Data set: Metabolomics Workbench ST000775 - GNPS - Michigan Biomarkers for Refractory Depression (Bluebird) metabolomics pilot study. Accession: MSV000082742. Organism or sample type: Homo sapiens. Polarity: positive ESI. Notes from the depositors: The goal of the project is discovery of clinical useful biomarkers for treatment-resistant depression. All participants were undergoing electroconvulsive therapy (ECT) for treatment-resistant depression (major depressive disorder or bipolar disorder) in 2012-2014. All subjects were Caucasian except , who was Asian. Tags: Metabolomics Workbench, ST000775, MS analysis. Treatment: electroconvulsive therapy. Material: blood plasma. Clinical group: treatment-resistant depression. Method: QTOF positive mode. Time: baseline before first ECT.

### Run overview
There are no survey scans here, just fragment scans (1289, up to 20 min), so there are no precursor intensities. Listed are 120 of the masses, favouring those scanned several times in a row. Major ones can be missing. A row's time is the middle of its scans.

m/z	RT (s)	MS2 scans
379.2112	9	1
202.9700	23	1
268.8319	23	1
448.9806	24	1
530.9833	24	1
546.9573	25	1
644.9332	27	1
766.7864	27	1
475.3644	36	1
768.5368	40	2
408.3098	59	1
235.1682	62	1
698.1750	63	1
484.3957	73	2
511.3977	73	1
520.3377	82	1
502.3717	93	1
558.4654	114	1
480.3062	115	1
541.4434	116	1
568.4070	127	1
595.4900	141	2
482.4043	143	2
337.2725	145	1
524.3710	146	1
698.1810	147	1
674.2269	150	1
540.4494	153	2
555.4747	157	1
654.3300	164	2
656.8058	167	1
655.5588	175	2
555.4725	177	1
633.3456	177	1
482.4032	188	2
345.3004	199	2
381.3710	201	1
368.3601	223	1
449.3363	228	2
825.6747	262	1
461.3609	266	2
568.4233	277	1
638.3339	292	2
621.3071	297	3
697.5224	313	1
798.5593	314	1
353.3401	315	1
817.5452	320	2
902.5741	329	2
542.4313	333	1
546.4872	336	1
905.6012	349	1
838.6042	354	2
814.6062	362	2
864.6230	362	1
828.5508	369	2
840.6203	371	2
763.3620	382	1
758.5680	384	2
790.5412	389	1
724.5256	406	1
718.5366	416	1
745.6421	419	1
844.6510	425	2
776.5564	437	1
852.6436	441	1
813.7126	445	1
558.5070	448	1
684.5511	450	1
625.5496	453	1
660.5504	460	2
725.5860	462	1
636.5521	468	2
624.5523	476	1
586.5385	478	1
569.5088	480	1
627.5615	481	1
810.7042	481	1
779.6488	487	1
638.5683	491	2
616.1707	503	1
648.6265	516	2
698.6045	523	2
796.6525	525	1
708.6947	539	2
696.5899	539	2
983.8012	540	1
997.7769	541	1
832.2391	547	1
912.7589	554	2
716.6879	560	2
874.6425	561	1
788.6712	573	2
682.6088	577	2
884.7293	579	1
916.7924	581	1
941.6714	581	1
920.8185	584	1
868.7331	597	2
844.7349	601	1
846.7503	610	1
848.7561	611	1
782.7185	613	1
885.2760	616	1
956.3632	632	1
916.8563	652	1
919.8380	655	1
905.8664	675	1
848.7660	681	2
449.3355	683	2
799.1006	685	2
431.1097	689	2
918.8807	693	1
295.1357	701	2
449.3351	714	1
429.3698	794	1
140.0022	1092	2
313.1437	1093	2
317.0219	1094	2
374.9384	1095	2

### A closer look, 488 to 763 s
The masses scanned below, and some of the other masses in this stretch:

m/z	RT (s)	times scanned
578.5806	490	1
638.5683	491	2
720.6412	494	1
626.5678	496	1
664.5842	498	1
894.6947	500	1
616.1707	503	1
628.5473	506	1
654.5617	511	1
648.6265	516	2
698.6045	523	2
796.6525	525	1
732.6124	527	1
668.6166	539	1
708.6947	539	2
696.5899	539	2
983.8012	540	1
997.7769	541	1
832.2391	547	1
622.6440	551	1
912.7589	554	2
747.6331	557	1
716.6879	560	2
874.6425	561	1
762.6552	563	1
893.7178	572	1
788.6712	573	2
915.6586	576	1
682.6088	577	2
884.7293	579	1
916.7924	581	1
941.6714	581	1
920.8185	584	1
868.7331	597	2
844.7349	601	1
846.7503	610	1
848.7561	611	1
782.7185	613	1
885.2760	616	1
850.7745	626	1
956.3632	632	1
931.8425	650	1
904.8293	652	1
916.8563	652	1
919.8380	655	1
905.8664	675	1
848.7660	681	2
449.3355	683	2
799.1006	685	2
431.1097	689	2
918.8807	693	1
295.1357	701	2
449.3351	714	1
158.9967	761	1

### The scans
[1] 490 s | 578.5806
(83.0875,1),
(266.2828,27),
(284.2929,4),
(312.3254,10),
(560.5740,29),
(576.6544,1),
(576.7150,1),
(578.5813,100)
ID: Mass differences fit H2O to 560.5740. Tentative formulas, best first: C38H76NO2+, score 0.88. If C38H76NO2+: peaks explained: 560.5740 C38H74NO+, 312.3254 C20H42NO+, 266.2828 C18H36N+. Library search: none.

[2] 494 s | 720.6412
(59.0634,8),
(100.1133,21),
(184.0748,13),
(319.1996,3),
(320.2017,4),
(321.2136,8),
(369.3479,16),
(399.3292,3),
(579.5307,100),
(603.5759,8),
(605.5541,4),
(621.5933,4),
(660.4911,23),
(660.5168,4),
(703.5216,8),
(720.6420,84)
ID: Best ion formula, uncertain: C45H86NO5+. A better scan would help confirm this.

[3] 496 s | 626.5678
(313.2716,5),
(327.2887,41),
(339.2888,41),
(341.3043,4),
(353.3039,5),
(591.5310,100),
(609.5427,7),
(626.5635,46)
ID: diacylglycerol; DG 17:0_18:1; C38H72O5; [M+NH4]+. Double-bond positions are not determined.
Assigned peaks: 609.5427 = C38H73O5+ loss of NH3 | 353.3039 = C22H41O3+ | 339.2888 = C21H39O3+ | 327.2887 = C20H39O3+

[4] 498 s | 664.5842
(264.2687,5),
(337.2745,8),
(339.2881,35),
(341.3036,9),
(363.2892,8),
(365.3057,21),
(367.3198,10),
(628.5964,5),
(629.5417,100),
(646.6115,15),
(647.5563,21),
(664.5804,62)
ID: Formula only (level 4): ion C41H78NO5+; adduct uncertain.
Assigned peaks: 664.5804 = precursor | 367.3198 = C23H43O3+ | 365.3057 = C23H41O3+ | 363.2892 = C23H39O3+ | 341.3036 = C21H41O3+ | 339.2881 = C21H39O3+ | 337.2745 = C21H37O3+ | 264.2687 = C18H34N+

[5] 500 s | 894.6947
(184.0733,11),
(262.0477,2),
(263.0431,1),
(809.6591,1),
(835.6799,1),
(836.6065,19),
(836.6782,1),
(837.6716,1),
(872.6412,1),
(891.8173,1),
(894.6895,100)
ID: Lipid: PC 44:4 (C52H96NO8P, [M+H]+).
Assigned peaks: 894.6895 = precursor | 837.6716 = C50H94O7P+ loss of C2H3NO | 262.0477 = C9H13NO6P+ | 184.0733 = C5H15NO4P+

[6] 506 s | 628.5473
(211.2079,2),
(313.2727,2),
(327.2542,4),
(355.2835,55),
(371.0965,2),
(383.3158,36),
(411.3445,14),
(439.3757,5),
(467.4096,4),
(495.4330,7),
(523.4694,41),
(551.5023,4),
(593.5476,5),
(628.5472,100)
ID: triacylglycerol; TG 34:0; C37H70O6; [M+NH4]+.
Assigned peaks: 628.5472 = precursor | 551.5023 = C35H67O4+ loss of C2H7NO2 | 523.4694 = C33H63O4+ | 467.4096 = C29H55O4+ | 439.3757 = C27H51O4+ | 411.3445 = C25H47O4+ | 383.3158 = C23H43O4+ | 355.2835 = C21H39O4+ | 327.2542 = C19H35O4+

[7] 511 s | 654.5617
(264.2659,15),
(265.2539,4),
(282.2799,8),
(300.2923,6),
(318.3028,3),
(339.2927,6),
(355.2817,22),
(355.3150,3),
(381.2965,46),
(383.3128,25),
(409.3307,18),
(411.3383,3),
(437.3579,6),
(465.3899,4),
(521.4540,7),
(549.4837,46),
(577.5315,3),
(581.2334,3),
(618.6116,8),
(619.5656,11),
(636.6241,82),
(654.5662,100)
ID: triacylglycerol; TG 36:1; C39H72O6; [M+NH4]+.
Assigned peaks: 654.5662 = precursor | 521.4540 = C33H61O4+ | 409.3307 = C25H45O4+ | 282.2799 = C18H36NO+ | 265.2539 = C18H33O+

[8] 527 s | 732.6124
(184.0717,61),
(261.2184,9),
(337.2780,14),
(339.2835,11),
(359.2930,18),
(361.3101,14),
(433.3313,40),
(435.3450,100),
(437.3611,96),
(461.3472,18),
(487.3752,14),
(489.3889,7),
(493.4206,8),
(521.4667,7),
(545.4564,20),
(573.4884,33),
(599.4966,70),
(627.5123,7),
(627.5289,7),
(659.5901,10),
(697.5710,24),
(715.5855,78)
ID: Level 3: TG 42:4 | C45H78O6 | [M+NH4]+. Only the total of carbons and double bonds is known.
Assigned peaks: 715.5855 = C45H79O6+ loss of NH3 | 573.4884 = C37H65O4+ | 545.4564 = C35H61O4+ | 437.3611 = C27H49O4+ | 435.3450 = C27H47O4+ | 433.3313 = C27H45O4+ | 361.3101 = C24H41O2+ | 359.2930 = C24H39O2+ | 337.2780 = C24H35N+•

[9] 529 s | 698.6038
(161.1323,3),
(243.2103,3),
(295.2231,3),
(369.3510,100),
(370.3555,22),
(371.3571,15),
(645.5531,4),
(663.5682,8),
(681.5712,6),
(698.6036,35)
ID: C45H80NO4+; most likely C45H76O4 as [M+NH4]+. No structure assigned. Estimated probability 0.93. Likely class: Steroids and steroid derivatives.
Assigned peaks: 698.6036 = precursor | 663.5682 = C45H75O3+ loss of H2O + NH3 | 369.3510 = C27H45+

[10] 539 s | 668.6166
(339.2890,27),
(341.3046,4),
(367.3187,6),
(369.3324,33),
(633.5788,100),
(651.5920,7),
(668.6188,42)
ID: C41H82NO5+; most likely C41H78O5 as [M+NH4]+. No structure assigned. Estimated probability 0.99. Likely class: Glycerolipids.
Assigned peaks: 668.6188 = precursor | 651.5920 = C41H79O5+ loss of NH3 | 633.5788 = C41H77O4+ loss of H2O + NH3 | 367.3187 = C23H43O3+ | 341.3046 = C21H41O3+ | 339.2890 = C21H39O3+

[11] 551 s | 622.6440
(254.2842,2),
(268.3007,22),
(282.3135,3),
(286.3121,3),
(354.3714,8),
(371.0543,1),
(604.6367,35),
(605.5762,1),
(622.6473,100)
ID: Composition C41H84NO2+; not identified further. Estimated probability 1.00. Likely class: Fatty Acyls.
Assigned peaks: 622.6473 = precursor | 604.6367 = C41H82NO+ loss of H2O | 354.3714 = C23H48NO+ | 286.3121 = C18H40NO+ | 268.3007 = C18H38N+ | 254.2842 = C17H36N+

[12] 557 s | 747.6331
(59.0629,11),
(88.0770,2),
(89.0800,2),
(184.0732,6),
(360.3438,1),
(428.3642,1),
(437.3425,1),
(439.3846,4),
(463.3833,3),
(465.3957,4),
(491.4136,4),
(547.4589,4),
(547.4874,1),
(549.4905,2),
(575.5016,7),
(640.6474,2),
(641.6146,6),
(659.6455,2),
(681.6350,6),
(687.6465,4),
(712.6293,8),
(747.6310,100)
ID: SM 37:0;O2, C42H87N2O6P, [M+H]+; sphingomyelin by its class-specific fragments.
Assigned peaks: 747.6310 = precursor | 659.6455 = C41H88O3P+ loss of CN2O3 | 547.4874 = C32H68O4P+ | 547.4589 = C30H64N2O4P+ | 184.0732 = C5H15NO4P+

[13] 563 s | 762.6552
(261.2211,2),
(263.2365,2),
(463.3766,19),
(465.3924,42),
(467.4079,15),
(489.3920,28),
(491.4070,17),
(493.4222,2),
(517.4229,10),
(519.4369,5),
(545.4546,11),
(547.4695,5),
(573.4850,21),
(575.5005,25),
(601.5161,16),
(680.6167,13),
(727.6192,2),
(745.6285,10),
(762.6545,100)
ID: The ion is best explained as C47H88NO6+.
Assigned peaks: 762.6545 = precursor | 727.6192 = C47H83O5+ loss of H2O + NH3 | 680.6167 = C42H82NO5+ loss of C5H6O | 601.5161 = C39H69O4+ | 575.5005 = C37H67O4+ | 573.4850 = C37H65O4+ | 547.4695 = C35H63O4+ | 545.4546 = C35H61O4+ | 517.4229 = C33H57O4+ | 493.4222 = C31H57O4+ | 491.4070 = C31H55O4+ | 489.3920 = C31H53O4+ | 467.4079 = C29H55O4+ | 465.3924 = C29H53O4+ | 463.3766 = C29H51O4+ | 263.2365 = C18H31O+

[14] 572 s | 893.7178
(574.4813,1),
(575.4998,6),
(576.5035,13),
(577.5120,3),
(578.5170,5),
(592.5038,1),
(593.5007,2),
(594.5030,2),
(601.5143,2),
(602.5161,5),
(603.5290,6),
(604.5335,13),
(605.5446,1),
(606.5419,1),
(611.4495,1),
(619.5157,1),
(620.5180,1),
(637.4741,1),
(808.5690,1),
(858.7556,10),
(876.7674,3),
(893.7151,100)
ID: Composition C55H98NaO7+; not identified further. Another ion of the same compound would help confirm this.

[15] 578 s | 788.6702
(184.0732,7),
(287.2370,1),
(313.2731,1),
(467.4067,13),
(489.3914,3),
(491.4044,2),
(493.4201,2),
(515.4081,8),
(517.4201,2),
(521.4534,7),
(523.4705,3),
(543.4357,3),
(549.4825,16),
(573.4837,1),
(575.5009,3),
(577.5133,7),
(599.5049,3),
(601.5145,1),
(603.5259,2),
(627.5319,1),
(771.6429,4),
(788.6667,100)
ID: The ion is best explained as C49H90NO6+.
Assigned peaks: 627.5319 = C41H71O4+ | 603.5259 = C38H69NO4+• | 599.5049 = C39H67O4+ | 575.5009 = C37H67O4+ | 523.4705 = C33H63O4+ | 521.4534 = C33H61O4+ | 515.4081 = C33H55O4+ | 489.3914 = C31H53O4+ | 467.4067 = C29H55O4+ | 313.2731 = C19H37O3+ | 287.2370 = C20H31O+

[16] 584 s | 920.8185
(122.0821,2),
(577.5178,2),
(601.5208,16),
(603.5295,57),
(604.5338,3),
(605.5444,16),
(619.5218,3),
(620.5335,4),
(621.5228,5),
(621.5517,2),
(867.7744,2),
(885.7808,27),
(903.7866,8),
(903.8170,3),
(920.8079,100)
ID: Best ion formula, uncertain: C57H110NO7+. A better scan would help confirm this.

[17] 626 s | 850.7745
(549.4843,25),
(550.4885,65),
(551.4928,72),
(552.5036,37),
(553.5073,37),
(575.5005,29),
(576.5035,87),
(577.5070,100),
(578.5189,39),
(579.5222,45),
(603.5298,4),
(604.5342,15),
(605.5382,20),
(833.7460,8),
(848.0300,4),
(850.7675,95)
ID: Composition C53H102NO6+; not identified further. Estimated probability 0.92. Likely class: Glycerolipids. What was isolated is the M+2 isotope of that ion.

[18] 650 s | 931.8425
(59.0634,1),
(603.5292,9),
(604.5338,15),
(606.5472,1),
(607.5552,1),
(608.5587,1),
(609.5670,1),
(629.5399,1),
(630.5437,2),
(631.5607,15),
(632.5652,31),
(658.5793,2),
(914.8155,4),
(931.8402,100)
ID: Best ion formula, uncertain: C58H111N2O6+. Another ion of the same compound would help confirm this. Estimated probability 0.68.
Assigned peaks: 931.8402 = precursor | 914.8155 = C58H108NO6+ loss of NH3 | 658.5793 = C42H76NO4+ | 632.5652 = C40H74NO4+ | 631.5607 = C36H75N2O6+ | 630.5437 = C40H72NO4+ | 608.5587 = C38H74NO4+ | 604.5338 = C38H70NO4+ | 603.5292 = C34H71N2O6+

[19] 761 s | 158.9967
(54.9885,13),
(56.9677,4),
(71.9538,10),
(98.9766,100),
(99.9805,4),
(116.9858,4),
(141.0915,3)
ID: Likely inorganic or metal-containing ion. Estimated probability 0.80.

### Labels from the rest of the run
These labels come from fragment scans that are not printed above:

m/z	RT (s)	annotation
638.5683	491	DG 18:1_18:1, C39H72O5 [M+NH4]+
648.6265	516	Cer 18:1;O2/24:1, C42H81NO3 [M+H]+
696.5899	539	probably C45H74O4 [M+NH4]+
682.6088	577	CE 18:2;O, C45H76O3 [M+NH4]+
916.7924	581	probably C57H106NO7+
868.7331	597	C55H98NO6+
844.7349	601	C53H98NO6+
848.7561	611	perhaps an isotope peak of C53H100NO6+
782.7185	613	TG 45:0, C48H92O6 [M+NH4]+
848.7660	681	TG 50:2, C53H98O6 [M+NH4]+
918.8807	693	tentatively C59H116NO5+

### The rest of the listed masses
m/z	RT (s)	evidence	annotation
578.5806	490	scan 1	unlabelled
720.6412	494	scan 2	tentatively C45H86NO5+
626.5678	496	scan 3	DG 17:0_18:1, C38H72O5 [M+NH4]+
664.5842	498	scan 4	C41H78NO5+
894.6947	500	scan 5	PC 44:4, C52H96NO8P [M+H]+
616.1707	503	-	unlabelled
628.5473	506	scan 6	TG 34:0, C37H70O6 [M+NH4]+
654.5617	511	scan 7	TG 36:1, C39H72O6 [M+NH4]+
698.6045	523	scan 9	probably C45H76O4 [M+NH4]+
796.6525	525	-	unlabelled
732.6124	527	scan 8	TG 42:4, C45H78O6 [M+NH4]+
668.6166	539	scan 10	probably C41H78O5 [M+NH4]+
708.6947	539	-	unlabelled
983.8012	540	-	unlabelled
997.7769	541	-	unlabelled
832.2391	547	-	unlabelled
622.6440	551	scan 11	C41H84NO2+
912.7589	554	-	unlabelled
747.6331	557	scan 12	SM 37:0;O2, C42H87N2O6P [M+H]+
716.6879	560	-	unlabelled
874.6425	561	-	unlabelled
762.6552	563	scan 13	C47H88NO6+
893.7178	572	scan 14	probably C55H98NaO7+
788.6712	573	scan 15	C49H90NO6+
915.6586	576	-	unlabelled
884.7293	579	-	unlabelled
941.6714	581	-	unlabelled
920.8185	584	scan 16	tentatively C57H110NO7+
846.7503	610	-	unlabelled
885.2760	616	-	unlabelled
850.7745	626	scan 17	perhaps an isotope peak of C53H102NO6+
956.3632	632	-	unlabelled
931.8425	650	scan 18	tentatively C58H111N2O6+
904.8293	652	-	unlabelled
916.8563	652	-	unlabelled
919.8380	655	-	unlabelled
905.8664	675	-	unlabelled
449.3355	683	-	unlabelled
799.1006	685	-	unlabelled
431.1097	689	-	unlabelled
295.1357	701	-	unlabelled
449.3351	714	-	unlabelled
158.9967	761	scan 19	probably an inorganic or metal-containing ion